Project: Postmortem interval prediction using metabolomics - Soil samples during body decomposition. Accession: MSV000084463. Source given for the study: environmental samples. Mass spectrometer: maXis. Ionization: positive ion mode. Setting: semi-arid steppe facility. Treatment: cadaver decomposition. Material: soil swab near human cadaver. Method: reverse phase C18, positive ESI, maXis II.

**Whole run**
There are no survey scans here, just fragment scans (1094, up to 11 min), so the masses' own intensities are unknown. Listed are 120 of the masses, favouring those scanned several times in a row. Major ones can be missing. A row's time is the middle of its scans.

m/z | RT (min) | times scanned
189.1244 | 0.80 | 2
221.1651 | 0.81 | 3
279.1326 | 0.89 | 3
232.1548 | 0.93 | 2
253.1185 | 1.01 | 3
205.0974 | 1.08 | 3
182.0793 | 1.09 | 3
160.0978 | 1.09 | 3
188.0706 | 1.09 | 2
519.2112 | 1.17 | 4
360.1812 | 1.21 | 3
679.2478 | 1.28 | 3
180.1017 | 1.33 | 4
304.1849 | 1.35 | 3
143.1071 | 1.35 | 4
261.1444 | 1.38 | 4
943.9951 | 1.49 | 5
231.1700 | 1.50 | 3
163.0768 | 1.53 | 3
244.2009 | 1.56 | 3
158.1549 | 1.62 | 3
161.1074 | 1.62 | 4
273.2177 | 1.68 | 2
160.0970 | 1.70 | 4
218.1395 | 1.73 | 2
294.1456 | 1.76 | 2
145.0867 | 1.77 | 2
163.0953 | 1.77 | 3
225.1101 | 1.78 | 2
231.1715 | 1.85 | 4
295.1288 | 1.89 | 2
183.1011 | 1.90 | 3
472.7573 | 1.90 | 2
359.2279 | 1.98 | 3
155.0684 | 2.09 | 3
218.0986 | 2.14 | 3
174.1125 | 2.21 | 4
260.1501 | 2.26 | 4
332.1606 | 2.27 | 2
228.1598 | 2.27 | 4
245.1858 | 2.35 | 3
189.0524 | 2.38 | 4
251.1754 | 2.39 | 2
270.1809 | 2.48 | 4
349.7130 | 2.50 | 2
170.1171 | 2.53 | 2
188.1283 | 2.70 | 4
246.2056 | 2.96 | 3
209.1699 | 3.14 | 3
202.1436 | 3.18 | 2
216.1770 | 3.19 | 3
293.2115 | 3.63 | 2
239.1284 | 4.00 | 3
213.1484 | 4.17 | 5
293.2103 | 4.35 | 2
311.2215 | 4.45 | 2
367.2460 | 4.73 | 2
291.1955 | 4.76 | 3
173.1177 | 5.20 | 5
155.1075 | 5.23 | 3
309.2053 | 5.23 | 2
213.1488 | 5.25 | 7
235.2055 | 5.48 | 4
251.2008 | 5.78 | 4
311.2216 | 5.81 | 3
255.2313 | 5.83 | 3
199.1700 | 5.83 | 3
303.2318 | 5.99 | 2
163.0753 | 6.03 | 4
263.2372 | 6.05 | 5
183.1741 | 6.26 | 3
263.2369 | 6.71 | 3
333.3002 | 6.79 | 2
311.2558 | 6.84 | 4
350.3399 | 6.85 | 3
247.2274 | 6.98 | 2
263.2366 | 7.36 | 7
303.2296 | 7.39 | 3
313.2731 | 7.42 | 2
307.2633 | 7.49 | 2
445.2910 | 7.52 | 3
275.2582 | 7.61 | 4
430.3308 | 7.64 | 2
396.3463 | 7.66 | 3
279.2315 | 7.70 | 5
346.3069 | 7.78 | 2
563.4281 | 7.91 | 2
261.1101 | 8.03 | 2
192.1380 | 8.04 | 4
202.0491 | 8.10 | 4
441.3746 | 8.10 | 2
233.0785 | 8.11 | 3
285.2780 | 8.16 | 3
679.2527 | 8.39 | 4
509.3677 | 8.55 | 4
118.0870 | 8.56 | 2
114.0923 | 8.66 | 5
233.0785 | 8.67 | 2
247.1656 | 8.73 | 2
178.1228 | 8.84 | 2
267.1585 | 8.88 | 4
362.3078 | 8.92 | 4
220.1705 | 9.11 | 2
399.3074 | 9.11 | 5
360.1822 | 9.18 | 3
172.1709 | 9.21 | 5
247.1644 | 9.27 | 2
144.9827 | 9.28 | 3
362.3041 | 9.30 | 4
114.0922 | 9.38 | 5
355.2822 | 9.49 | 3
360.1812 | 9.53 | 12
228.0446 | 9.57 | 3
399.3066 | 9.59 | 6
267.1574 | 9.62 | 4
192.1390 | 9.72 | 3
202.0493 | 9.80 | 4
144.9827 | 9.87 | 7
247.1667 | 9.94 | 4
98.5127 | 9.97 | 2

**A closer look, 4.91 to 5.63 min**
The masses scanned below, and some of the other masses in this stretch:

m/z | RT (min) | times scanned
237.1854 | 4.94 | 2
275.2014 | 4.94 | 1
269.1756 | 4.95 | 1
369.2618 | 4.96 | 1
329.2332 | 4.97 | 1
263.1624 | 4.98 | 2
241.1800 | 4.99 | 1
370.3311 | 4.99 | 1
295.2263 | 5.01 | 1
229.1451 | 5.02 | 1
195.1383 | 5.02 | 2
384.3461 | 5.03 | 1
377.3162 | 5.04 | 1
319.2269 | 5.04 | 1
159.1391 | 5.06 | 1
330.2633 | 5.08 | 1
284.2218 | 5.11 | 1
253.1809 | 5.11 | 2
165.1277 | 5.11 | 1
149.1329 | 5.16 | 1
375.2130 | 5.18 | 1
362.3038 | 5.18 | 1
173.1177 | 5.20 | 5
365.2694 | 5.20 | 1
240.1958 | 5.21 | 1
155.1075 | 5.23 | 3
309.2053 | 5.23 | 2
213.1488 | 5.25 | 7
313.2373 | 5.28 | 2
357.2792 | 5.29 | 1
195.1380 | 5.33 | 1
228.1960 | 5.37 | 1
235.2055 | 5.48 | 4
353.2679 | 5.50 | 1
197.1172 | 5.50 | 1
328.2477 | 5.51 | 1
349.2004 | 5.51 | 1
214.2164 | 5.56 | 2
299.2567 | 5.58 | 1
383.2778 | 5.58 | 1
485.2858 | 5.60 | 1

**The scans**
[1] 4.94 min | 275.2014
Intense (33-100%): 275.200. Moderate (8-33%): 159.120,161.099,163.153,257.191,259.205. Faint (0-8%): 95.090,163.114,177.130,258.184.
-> Neutral losses: H2O to 257.191. Candidate ion formulas, none certain: C15H31O2S+, score 0.12.

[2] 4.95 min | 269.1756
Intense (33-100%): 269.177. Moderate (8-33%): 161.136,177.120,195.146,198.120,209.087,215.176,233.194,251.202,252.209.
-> Unknown.

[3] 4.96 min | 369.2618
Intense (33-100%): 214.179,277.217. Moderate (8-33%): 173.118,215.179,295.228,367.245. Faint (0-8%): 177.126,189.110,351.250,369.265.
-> Ion formula probably C21H37O5+.

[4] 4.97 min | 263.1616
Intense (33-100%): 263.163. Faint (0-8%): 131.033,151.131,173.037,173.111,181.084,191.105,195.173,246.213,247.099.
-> Ion formula probably C14H24NaO3+. This ion alone may not settle the call.

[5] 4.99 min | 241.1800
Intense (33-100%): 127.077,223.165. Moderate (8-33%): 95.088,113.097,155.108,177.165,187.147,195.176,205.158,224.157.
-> Ion formula probably C14H25O3+. Confidence 0.57.
Peaks: 205.158 = C14H21O+; 195.176 = C13H23O+; 187.147 = C14H19+; 177.165 = C13H21+; 155.108 = C9H15O2+; 127.077 = C7H11O2+; 113.097 = C7H13O+

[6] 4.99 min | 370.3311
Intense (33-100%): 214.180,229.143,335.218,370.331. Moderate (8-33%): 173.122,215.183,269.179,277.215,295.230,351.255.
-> Ion formula probably C22H44NO3+.

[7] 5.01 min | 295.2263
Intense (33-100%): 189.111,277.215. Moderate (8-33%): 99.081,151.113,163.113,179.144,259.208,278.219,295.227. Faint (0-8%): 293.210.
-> The ion is C18H31O3+. Confidence 1.00.
Peaks: 295.227 = precursor; 277.215 = C18H29O2+; 259.208 = C18H27O+; 179.144 = C12H19O+; 163.113 = C11H15O+; 151.113 = C10H15O+; 99.081 = C6H11O+

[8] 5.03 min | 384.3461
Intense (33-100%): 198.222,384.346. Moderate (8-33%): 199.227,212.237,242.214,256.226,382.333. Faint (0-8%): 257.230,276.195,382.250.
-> The ion is C23H46NO3+. Confidence 0.99.
Peaks: 384.346 = precursor; 256.226 = C15H30NO2+; 242.214 = C14H28NO2+; 212.237 = C14H30N+; 198.222 = C13H28N+

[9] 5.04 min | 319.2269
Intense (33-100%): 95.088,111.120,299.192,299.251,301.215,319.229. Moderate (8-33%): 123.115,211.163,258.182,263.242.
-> Ion formula probably C20H31O3+. Much of the strong signal is not assigned to this ion.

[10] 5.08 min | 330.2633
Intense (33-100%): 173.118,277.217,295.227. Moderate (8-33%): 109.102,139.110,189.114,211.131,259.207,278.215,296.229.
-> C18H36NO4+; most likely C18H32O4 as [M+NH4]+. No structure assigned. Confidence 0.95.
Peaks: 295.227 = C18H31O3+; 277.217 = C18H29O2+; 259.207 = C18H27O+; 189.114 = C9H17O4+; 173.118 = C9H17O3+; 109.102 = C8H13+

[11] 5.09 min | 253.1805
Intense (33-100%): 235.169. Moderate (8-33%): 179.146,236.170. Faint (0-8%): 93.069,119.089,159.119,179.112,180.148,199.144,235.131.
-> C15H25O3+; most likely C15H24O3 as [M+H]+. No structure assigned. Confidence 0.72.
Peaks: 235.169 = C15H23O2+; 93.069 = C7H9+

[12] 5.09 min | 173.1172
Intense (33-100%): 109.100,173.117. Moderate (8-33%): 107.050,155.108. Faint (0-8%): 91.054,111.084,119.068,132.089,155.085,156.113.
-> C9H17O3+; most likely C9H16O3 as [M+H]+. No structure assigned. Confidence 0.90.
Ranked candidates for C9H16O3 [M+H]+: Hexacyclonate, O=C(O)CC1(CO)CCCCC1 (0.39); 5-hydroxy-3,5,7-trimethyloxepan-2-one, CC1CC(C)(O)CC(C)C(=O)O1 (0.12); CC(O)C1OC2(C)CCCC1O2 (0.06); other (0.43)
Peaks: 173.117 = precursor; 155.108 = C9H15O2+; 109.100 = C8H13+; 107.050 = C7H7O+; 91.054 = C7H7+

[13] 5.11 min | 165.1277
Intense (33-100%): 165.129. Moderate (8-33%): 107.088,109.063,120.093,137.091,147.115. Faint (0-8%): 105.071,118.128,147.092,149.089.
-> C11H17O+; most likely C11H16O as [M+H]+. No structure assigned.

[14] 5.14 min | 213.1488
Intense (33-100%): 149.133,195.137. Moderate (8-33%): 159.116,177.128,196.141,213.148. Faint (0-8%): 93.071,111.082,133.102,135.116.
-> C12H21O3+; most likely C12H20O3 as [M+H]+. No structure assigned. Confidence 0.83.
Ranked candidates: Dodecanedioic acid, O=C(O)CCCCCCCCCCC(=O)O as [M+H-H2O]+ (0.17); oxacyclotridecane-2,9-dione, O=C1CCCCCCC(=O)OCCCC1 as [M+H]+ (0.05); other (0.78)
Peaks: 213.148 = precursor; 195.137 = C12H19O2+; 177.128 = C12H17O+; 159.116 = C12H15+; 149.133 = C11H17+; 135.116 = C10H15+; 133.102 = C10H13+; 111.082 = C7H11O+; 93.071 = C7H9+

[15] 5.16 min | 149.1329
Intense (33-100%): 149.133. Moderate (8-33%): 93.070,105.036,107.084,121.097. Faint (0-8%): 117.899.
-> The ion is C11H17+.

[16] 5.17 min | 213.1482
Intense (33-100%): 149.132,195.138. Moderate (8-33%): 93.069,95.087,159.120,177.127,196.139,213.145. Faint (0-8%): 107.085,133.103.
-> C12H21O3+; most likely C12H20O3 as [M+H]+. No structure assigned. Confidence 0.81.
Ranked candidates: Dodecanedioic acid, O=C(O)CCCCCCCCCCC(=O)O as [M+H-H2O]+ (0.17); oxacyclotridecane-2,9-dione, O=C1CCCCCCC(=O)OCCCC1 as [M+H]+ (0.05); other (0.78)
Peaks: 195.138 = C12H19O2+; 177.127 = C12H17O+; 149.132 = C11H17+; 107.085 = C8H11+; 95.087 = C7H11+; 93.069 = C7H9+

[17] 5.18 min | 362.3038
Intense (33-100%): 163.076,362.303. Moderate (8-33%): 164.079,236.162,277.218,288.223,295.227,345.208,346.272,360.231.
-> Ion formula probably C23H40NO2+.

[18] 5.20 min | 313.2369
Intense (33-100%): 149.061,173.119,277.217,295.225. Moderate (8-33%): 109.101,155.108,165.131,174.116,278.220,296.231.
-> The ion is C18H33O4+. A better scan would help confirm this. Confidence 0.98.
Peaks: 295.225 = C18H31O3+; 277.217 = C18H29O2+; 155.108 = C9H15O2+; 149.061 = C9H9O2+; 109.101 = C8H13+

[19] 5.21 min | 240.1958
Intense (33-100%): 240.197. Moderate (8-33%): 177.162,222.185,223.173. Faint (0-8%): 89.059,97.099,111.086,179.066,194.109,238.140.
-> Ion formula probably C14H26NO2+.

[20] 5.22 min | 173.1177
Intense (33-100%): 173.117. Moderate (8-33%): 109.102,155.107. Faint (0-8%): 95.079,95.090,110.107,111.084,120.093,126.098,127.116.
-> C9H17O3+; most likely C9H16O3 as [M+H]+. No structure assigned. Confidence 0.77.
Peaks: 173.117 = precursor; 155.107 = C9H15O2+; 109.102 = C8H13+

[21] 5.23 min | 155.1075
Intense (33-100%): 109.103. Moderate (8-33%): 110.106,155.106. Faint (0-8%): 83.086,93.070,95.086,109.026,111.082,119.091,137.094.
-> Appears at about the same time as scan 12, and the two masses fit one molecule, C9H16O3, as [M+H]+ there and [M+H-H2O]+ here. So this ion is probably C9H15O2+.
Ranked candidates for C9H14O2 [M+H]+: 2-nonen-4-olide, CCCCCC1C=CC(=O)O1 (0.43); 2-butan-2-yl-2,3-dihydropyran-6-one, CCC(C)C1CC=CC(=O)O1 (0.05); 2-butyl-3-methyl-2H-furan-5-one, CCCCC1OC(=O)C=C1C (0.03); other (0.49)
Peaks: 155.106 = precursor; 111.082 = C7H11O+; 109.103 = C8H13+; 95.086 = C7H11+

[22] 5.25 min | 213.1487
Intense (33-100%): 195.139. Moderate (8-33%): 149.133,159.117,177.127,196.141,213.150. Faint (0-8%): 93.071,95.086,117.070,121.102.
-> C12H21O3+; most likely C12H20O3 as [M+H]+. No structure assigned. Confidence 0.82.
Ranked candidates: Dodecanedioic acid, O=C(O)CCCCCCCCCCC(=O)O as [M+H-H2O]+ (0.17); oxacyclotridecane-2,9-dione, O=C1CCCCCCC(=O)OCCCC1 as [M+H]+ (0.05); other (0.78)
Peaks: 213.150 = precursor; 195.139 = C12H19O2+; 177.127 = C12H17O+; 159.117 = C12H15+; 149.133 = C11H17+; 121.102 = C9H13+; 117.070 = C9H9+; 95.086 = C7H11+; 93.071 = C7H9+

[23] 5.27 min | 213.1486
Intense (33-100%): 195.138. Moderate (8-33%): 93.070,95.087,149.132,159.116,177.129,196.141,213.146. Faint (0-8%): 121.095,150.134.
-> The ion is C12H21O3+. Confidence 1.00.
Peaks: 213.146 = precursor; 195.138 = C12H19O2+; 177.129 = C12H17O+; 159.116 = C12H15+; 149.132 = C11H17+; 95.087 = C7H11+; 93.070 = C7H9+

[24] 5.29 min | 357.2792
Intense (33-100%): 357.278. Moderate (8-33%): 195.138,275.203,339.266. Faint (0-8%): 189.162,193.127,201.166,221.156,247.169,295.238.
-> Ion formula probably C24H37O2+.

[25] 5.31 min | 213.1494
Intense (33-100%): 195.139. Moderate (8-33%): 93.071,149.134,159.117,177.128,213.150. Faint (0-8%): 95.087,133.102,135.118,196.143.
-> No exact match. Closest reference: Loliolide, CC1(C)CC(O)CC2(C)OC(=O)C=C12 ([M+H]+ 197.1172), shifted by +16.0313 (+CH4). 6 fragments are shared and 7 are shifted. Likely C12H20O3, observed as [M+H]+. The link is tentative.
Peaks: 213.150 = precursor; 195.139 = C12H19O2+; 177.128 = C12H17O+; 159.117 = C12H15+; 149.134 = C11H17+; 135.118 = C10H15+; 133.102 = C10H13+; 95.087 = C7H11+; 93.071 = C7H9+

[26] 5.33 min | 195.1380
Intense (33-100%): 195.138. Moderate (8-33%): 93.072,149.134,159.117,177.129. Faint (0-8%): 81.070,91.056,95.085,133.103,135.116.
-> The ion is C12H19O2+. Confidence 1.00.
Peaks: 195.138 = precursor; 177.129 = C12H17O+; 159.117 = C12H15+; 149.134 = C11H17+; 135.116 = C10H15+; 133.103 = C10H13+; 95.085 = C7H11+; 93.072 = C7H9+; 81.070 = C6H9+

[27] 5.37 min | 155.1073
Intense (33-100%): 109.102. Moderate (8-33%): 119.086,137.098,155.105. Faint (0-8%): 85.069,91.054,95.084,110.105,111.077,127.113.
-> This mass peaks at the same time as that of scan 12, and the two masses fit one molecule, C9H16O3, as [M+H]+ there and [M+H-H2O]+ here. The ion is then C9H15O2+.
Peaks: 155.105 = precursor; 127.113 = C8H15O+; 119.086 = C9H11+; 109.102 = C8H13+; 91.054 = C7H7+

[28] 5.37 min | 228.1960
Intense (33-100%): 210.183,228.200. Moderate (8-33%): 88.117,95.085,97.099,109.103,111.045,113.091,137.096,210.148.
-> Small ions: 109.103 C8H13+.

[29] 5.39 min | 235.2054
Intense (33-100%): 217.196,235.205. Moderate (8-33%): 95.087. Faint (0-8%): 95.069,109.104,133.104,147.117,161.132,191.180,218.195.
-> The ion is C16H27O+. Confidence 0.96.
Peaks: 235.205 = precursor; 217.196 = C16H25+; 191.180 = C14H23+; 161.132 = C12H17+; 147.117 = C11H15+; 95.087 = C7H11+

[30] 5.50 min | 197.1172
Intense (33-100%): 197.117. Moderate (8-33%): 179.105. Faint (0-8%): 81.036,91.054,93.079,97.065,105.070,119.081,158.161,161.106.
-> C11H17O3+; most likely C11H16O3 as [M+H]+. No structure assigned. Confidence 0.82.
Ranked candidates for C11H16O3 [M+H]+: 4-hydroxy-4,8,8-trimethyl-9-oxabicyclo[4.2.1]non-1-en-3-one, CC1(C)CC2CC(C)(O)C(=O)C=C1O2 (0.13); Loliolide, CC1(C)CC(O)CC2(C)OC(=O)C=C12 (0.06); CC1(C)CC(O)CC2(C)OC1=CC2=O (0.05); other (0.76)
Peaks: 197.117 = precursor; 179.105 = C11H15O2+; 105.070 = C8H9+; 97.065 = C6H9O+; 91.054 = C7H7+

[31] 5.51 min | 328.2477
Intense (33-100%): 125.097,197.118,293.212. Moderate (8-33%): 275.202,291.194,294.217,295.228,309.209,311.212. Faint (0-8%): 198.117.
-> Ion formula probably C18H34NO4+. Confidence 0.80.
Peaks: 293.212 = C18H29O3+; 275.202 = C18H27O2+; 197.118 = C11H17O3+; 125.097 = C8H13O+

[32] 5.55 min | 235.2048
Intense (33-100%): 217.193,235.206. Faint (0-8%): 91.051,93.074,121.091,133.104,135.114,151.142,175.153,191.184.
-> Ion formula probably C16H27O+. Confidence 0.81.
Peaks: 235.206 = precursor; 217.193 = C16H25+

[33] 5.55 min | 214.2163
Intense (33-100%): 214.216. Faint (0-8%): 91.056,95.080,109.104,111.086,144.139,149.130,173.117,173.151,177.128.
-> Ion formula probably C13H28NO+.

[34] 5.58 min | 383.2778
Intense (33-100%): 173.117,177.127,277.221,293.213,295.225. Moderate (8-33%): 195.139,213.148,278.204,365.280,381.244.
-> Ion formula probably C22H39O5+. Confidence 0.78.
Peaks: 295.225 = C18H31O3+; 293.213 = C18H29O3+; 213.148 = C12H21O3+; 195.139 = C12H19O2+; 177.127 = C12H17O+; 173.117 = C9H17O3+

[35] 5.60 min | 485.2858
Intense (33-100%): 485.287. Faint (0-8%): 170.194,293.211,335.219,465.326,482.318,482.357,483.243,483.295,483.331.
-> No annotation.

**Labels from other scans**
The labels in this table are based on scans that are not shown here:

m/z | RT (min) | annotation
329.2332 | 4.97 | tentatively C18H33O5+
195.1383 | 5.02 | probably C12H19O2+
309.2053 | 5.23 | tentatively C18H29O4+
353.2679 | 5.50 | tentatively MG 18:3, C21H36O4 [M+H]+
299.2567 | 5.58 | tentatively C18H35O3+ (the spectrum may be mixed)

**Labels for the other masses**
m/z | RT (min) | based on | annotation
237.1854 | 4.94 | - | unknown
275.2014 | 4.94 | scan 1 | unknown
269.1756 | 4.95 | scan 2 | unknown
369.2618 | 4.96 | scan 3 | tentatively C21H37O5+
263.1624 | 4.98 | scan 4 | tentatively C14H24NaO3+
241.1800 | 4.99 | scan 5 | tentatively C14H25O3+
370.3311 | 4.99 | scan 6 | tentatively C22H44NO3+
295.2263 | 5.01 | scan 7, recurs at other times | C18H31O3+ (perhaps background, or a peak's tail)
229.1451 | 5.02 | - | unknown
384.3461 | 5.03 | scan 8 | C23H46NO3+
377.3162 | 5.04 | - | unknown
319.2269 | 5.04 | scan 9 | tentatively C20H31O3+ (the spectrum may be mixed)
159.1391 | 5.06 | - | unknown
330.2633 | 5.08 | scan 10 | probably C18H32O4 [M+NH4]+
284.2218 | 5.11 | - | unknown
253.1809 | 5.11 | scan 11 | probably C15H24O3 [M+H]+
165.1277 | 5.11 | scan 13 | probably C11H16O [M+H]+
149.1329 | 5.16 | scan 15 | probably C11H17+
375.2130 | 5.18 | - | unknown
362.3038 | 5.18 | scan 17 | tentatively C23H40NO2+
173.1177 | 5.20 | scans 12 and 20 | probably C9H16O3 [M+H]+
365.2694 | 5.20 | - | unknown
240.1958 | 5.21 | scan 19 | tentatively C14H26NO2+
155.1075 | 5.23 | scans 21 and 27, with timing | probably [M+H-H2O]+ of the molecule that gives 173.1177 (C9H16O3)
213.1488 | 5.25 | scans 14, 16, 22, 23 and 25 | probably C12H20O3 [M+H]+
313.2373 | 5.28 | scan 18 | probably C18H33O4+
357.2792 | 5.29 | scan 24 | tentatively C24H37O2+
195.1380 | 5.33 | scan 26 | C12H19O2+
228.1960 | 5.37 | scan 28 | unknown
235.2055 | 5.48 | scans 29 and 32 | C16H27O+
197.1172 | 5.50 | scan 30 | probably C11H16O3 [M+H]+
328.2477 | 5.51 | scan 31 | tentatively C18H34NO4+
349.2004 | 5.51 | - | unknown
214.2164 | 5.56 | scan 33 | tentatively C13H28NO+
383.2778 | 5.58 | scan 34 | tentatively C22H39O5+
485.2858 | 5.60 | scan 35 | unknown

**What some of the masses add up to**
- At 5.20 min, 2 masses probably come from one molecule, C9H16O3: 173.1177 [M+H]+ and 155.1075 [M+H-H2O]+.